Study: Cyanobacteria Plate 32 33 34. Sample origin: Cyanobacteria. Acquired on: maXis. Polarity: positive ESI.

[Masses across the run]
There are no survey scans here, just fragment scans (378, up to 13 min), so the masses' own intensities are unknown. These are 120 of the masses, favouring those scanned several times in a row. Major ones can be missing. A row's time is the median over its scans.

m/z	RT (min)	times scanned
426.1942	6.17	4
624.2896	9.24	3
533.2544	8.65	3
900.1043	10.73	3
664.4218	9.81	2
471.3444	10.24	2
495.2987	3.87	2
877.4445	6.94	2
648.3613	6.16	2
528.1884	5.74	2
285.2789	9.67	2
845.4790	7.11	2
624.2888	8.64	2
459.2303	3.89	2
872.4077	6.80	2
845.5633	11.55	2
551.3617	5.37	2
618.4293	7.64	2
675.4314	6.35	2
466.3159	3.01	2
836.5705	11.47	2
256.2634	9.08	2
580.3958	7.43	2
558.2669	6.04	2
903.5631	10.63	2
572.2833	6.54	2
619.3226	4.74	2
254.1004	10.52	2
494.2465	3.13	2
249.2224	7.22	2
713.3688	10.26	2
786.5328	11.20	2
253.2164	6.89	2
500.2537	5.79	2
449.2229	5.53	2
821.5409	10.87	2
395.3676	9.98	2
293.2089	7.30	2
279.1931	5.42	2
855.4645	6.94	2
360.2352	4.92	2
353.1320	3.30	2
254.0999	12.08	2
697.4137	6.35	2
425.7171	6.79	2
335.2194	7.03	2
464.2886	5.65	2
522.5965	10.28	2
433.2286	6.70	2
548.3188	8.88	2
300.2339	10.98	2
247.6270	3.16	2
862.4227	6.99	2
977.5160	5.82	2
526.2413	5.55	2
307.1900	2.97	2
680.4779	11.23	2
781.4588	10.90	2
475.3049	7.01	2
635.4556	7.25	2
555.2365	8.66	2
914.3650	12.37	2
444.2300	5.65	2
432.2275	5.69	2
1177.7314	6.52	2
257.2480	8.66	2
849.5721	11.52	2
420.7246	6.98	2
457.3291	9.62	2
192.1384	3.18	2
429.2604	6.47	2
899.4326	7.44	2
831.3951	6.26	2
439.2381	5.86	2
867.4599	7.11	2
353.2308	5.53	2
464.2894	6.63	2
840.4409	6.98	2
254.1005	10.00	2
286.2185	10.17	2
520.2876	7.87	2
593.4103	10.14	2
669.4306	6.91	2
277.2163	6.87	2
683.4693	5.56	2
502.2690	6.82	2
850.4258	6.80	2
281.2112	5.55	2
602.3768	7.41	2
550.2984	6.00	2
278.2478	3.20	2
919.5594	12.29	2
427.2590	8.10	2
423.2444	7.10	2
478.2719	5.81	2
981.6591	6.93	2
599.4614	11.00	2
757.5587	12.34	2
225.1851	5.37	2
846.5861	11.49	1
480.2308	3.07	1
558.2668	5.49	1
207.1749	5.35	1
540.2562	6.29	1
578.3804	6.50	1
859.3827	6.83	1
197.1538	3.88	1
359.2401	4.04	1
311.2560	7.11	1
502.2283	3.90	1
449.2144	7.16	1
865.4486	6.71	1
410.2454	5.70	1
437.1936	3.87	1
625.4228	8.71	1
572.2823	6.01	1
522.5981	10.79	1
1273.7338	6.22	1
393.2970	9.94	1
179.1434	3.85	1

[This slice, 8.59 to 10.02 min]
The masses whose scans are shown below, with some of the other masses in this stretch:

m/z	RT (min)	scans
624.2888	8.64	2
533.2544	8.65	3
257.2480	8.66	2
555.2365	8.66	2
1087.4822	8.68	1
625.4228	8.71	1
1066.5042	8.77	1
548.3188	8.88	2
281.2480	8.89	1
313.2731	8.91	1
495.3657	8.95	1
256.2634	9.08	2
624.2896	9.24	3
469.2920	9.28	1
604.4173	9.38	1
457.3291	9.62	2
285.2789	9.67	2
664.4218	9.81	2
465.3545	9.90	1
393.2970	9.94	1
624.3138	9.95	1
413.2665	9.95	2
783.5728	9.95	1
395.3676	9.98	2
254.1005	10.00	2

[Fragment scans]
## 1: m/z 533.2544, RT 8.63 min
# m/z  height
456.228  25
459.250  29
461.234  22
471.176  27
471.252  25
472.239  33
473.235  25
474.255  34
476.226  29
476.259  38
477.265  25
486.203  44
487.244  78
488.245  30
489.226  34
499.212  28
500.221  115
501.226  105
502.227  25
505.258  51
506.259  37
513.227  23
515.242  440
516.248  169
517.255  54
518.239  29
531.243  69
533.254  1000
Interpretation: Tentative composition C33H33N4O3+.
Peaks:
533.254: C33H33N4O3+ precursor
515.242: C33H31N4O2+
505.258: C32H33N4O2+
501.226: C32H29N4O2+
500.221: C32H28N4O2+•
499.212: C32H27N4O2+
489.226: C31H29N4O2+
477.265: C31H33N4O+
474.255: C32H32N3O+
473.235: C31H29N4O+
472.239: C32H30N3O+
471.252: C32H31N4+
461.234: C30H29N4O+
456.228: C28H30N3O3+

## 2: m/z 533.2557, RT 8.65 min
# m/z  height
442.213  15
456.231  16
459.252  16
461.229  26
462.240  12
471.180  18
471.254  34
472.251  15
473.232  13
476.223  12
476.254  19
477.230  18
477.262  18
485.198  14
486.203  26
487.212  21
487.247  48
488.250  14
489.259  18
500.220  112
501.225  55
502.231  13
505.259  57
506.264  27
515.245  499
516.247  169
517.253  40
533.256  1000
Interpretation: Likely formula C33H32N4O3 ([M+H]+, ion C33H33N4O3+).
Peaks:
533.256: C33H33N4O3+ precursor
515.245: C33H31N4O2+
505.259: C32H33N4O2+
500.220: C32H28N4O2+•
487.247: C32H31N4O+
487.212: C31H27N4O2+
471.254: C32H31N4+

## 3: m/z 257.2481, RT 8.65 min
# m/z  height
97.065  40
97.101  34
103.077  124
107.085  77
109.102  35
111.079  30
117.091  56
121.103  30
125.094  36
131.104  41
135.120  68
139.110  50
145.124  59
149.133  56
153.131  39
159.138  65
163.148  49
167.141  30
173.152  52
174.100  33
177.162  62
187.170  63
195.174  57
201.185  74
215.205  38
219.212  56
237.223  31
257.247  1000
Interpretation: The ion is C16H33O2+. This scan alone may not settle the call.

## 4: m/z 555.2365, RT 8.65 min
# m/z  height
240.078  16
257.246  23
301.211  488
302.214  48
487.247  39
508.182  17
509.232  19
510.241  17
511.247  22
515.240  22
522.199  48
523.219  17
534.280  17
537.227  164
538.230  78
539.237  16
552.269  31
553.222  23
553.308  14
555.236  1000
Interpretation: Appears at about the same time as scan 2, and the two masses fit one molecule, C33H32N4O3, as [M+H]+ there and [M+Na]+ here. So this ion is probably C33H32N4NaO3+.

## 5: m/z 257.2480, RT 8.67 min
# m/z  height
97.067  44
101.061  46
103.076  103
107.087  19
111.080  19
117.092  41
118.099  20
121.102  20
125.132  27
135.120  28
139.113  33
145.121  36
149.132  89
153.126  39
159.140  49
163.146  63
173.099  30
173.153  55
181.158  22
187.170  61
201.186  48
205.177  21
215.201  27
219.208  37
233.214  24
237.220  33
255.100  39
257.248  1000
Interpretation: The ion is C16H33O2+. This scan alone may not settle the call.

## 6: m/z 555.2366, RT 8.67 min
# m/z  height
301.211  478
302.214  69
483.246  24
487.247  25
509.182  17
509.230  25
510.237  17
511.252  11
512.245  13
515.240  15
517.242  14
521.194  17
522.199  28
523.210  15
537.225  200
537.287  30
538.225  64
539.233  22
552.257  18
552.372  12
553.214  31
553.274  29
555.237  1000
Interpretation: Elutes with scan 2, and together they fit one molecule, C33H32N4O3, as [M+H]+ there and [M+Na]+ here. So this ion is probably C33H32N4NaO3+.

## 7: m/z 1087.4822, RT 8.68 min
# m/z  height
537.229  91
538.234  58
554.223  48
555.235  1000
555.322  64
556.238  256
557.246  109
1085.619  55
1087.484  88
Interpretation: Comes out with scan 2, and the two masses fit one molecule, C33H32N4O3, as [M+H]+ there and [2M+Na]+ here. That would make the ion C66H64N8NaO6+.

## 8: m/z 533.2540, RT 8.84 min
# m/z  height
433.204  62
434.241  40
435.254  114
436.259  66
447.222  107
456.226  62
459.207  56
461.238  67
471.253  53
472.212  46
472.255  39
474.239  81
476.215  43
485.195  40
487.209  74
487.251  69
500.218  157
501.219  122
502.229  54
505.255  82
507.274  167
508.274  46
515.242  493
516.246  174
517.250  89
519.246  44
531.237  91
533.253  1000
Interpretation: Tentative composition C33H33N4O3+. This scan alone may not settle the call.
Peaks:
533.253: C33H33N4O3+ precursor
515.242: C33H31N4O2+
500.218: C32H28N4O2+•
487.251: C32H31N4O+
485.195: C31H25N4O2+
474.239: C31H30N4O+•
471.253: C32H31N4+
461.238: C32H31NO2+•
459.207: C31H27N2O2+
456.226: C28H30N3O3+
447.222: C31H29NO2+•
435.254: C29H31N4+
433.204: C28H25N4O+

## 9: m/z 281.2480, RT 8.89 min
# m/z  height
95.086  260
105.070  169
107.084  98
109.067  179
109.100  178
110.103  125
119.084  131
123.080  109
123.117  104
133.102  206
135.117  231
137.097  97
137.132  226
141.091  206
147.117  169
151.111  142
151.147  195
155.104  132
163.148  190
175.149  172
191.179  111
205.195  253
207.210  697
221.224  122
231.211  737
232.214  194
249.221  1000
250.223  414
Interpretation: The ion is C18H33O2+.
Peaks:
249.221: C17H29O+
231.211: C17H27+
207.210: C15H27+
205.195: C15H25+
191.179: C14H23+
163.148: C12H19+
151.147: C11H19+
151.111: C10H15O+
147.117: C11H15+
141.091: C8H13O2+
137.132: C10H17+
137.097: C9H13O+
135.117: C10H15+
133.102: C10H13+
123.117: C9H15+
123.080: C8H11O+
109.100: C8H13+
107.084: C8H11+
105.070: C8H9+
95.086: C7H11+

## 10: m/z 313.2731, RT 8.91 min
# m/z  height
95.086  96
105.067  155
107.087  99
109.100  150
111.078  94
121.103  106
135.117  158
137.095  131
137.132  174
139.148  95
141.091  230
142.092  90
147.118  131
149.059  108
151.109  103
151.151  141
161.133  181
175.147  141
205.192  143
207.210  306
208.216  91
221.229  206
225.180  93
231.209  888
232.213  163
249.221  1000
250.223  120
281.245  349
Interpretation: Tentative composition C19H37O3+.
Peaks:
249.221: C17H29O+
231.209: C17H27+
207.210: C15H27+
161.133: C12H17+
141.091: C8H13O2+
139.148: C10H19+
137.132: C10H17+
135.117: C10H15+
109.100: C8H13+
95.086: C7H11+

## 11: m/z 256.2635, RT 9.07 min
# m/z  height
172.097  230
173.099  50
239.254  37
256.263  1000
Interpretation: The ion is C16H34NO+. This scan alone may not settle the call.

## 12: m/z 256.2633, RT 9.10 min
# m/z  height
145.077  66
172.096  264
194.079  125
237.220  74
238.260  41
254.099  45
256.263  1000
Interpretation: Tentative composition C16H34NO+. This scan alone may not settle the call.

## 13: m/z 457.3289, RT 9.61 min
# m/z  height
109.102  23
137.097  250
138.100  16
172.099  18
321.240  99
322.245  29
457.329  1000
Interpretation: Low-mass fragments fit 137.097 C9H13O+, 109.102 C8H13+. Candidate ion formulas, none certain: C24H45N2O6+, score 0.10. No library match.

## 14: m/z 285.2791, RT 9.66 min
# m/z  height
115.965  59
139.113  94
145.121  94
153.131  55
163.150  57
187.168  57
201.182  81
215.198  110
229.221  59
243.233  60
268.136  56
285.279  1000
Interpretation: The ion is C18H37O2+.

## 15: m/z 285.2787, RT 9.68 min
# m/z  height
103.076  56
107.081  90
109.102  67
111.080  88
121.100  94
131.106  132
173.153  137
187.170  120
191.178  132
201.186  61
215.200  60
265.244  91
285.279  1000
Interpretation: Likely formula C18H36O2 ([M+H]+, ion C18H37O2+).
Peaks:
285.279: C18H37O2+ precursor
215.200: C13H27O2+
201.186: C12H25O2+
187.170: C11H23O2+
173.153: C10H21O2+
131.106: C7H15O2+
111.080: C7H11O+
103.076: C5H11O2+

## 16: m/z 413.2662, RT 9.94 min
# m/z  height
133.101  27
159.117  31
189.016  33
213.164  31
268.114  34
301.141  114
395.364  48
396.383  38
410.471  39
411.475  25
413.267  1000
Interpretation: [M+Na]+ of C24H38O4; a weak lead is Dioctyl Phthalate, CCCCCCCCOC(=O)c1ccccc1C(=O)OCCCCCCCC or something close to it.
Peaks:
413.267: C24H38NaO4+ precursor
301.141: C16H22NaO4+
213.164: C16H21+
189.016: C8H6NaO4+
159.117: C12H15+
133.101: C10H13+

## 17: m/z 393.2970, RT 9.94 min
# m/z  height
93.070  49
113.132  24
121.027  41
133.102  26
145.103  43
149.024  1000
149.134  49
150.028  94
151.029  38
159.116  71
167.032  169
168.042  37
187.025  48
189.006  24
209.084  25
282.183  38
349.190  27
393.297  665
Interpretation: Likely formula C22H42O4 ([M+Na]+, ion C22H42NaO4+).

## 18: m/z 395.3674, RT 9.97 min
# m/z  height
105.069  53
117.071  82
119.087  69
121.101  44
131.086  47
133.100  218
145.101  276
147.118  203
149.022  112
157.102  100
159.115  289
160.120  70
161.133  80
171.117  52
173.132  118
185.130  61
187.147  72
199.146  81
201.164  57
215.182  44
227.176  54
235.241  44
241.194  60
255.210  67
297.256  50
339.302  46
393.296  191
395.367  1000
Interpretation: Tentative composition C29H47+.
Peaks:
395.367: C29H47+ precursor
297.256: C22H33+
255.210: C19H27+
241.194: C18H25+
235.241: C17H31+
201.164: C15H21+
173.132: C13H17+
171.117: C13H15+
161.133: C12H17+
157.102: C12H13+
147.118: C11H15+
145.101: C11H13+
133.100: C10H13+
131.086: C10H11+
121.101: C9H13+
117.071: C9H9+
105.069: C8H9+
Ranked candidates:
Ikshusterol, CCC(CCC(C)C1CCC2C3C(O)C=C4CC(O)CCC4(C)C3CCC12C)C(C)C as [M+H-2H2O]+ 0.19
Stigmast-4-ene-3,6-diol, CCC(CCC(C)C1CCC2C3CC(O)C4=CC(O)CCC4(C)C3CCC12C)C(C)C as [M+H-2H2O]+ 0.04
CCC(CCC(C)C1CCC2C3C=CC4=CC=CCC4(C)C3CCC12C)C(C)C as [M+H]+ 0.04
none of these 0.73

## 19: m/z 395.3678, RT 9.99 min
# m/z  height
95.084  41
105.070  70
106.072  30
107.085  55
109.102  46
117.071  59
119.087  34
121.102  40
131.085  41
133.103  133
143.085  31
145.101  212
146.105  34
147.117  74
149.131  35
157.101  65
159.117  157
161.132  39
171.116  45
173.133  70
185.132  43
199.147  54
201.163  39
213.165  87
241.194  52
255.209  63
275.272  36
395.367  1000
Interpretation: Tentative composition C29H47+.
Peaks:
395.367: C29H47+ precursor
275.272: C20H35+
255.209: C19H27+
241.194: C18H25+
201.163: C15H21+
199.147: C15H19+
185.132: C14H17+
173.133: C13H17+
171.116: C13H15+
161.132: C12H17+
159.117: C12H15+
157.101: C12H13+
147.117: C11H15+
145.101: C11H13+
143.085: C11H11+
131.085: C10H11+
121.102: C9H13+
117.071: C9H9+
109.102: C8H13+
107.085: C8H11+
105.070: C8H9+
Ranked candidates:
Ikshusterol, CCC(CCC(C)C1CCC2C3C(O)C=C4CC(O)CCC4(C)C3CCC12C)C(C)C as [M+H-2H2O]+ 0.19
Stigmast-4-ene-3,6-diol, CCC(CCC(C)C1CCC2C3CC(O)C4=CC(O)CCC4(C)C3CCC12C)C(C)C as [M+H-2H2O]+ 0.04
CCC(CCC(C)C1CCC2C3C=CC4=CC=CCC4(C)C3CCC12C)C(C)C as [M+H]+ 0.04
none of these 0.73

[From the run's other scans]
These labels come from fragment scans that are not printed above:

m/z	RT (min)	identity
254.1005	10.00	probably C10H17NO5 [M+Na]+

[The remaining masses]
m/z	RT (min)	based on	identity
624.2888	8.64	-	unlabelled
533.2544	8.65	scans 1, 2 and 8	probably C33H32N4O3 [M+H]+
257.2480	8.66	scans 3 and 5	probably C16H33O2+
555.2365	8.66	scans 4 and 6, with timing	probably [M+Na]+ of the molecule that gives 533.2544 (C33H32N4O3)
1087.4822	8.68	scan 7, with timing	probably [2M+Na]+ of the molecule that gives 533.2544 (C33H32N4O3)
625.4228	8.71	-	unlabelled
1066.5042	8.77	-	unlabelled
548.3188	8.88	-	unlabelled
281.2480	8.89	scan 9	C18H33O2+
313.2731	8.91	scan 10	tentatively C19H37O3+
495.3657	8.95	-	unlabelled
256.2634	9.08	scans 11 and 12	probably C16H34NO+
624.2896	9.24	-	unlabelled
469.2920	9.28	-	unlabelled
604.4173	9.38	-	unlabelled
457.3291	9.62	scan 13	unlabelled
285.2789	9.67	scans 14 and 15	probably C18H36O2 [M+H]+
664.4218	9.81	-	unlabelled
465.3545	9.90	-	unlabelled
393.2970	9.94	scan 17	probably C22H42O4 [M+Na]+
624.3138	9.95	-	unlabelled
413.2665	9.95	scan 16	tentatively Dioctyl Phthalate or an isomer, C24H38O4 [M+Na]+, usually a lab contaminant
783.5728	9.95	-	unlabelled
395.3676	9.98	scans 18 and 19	tentatively C29H47+

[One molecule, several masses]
- At 8.65 min, 3 masses probably come from one molecule, C33H32N4O3: 533.2544 [M+H]+, 555.2365 [M+Na]+ and 1087.4822 [2M+Na]+.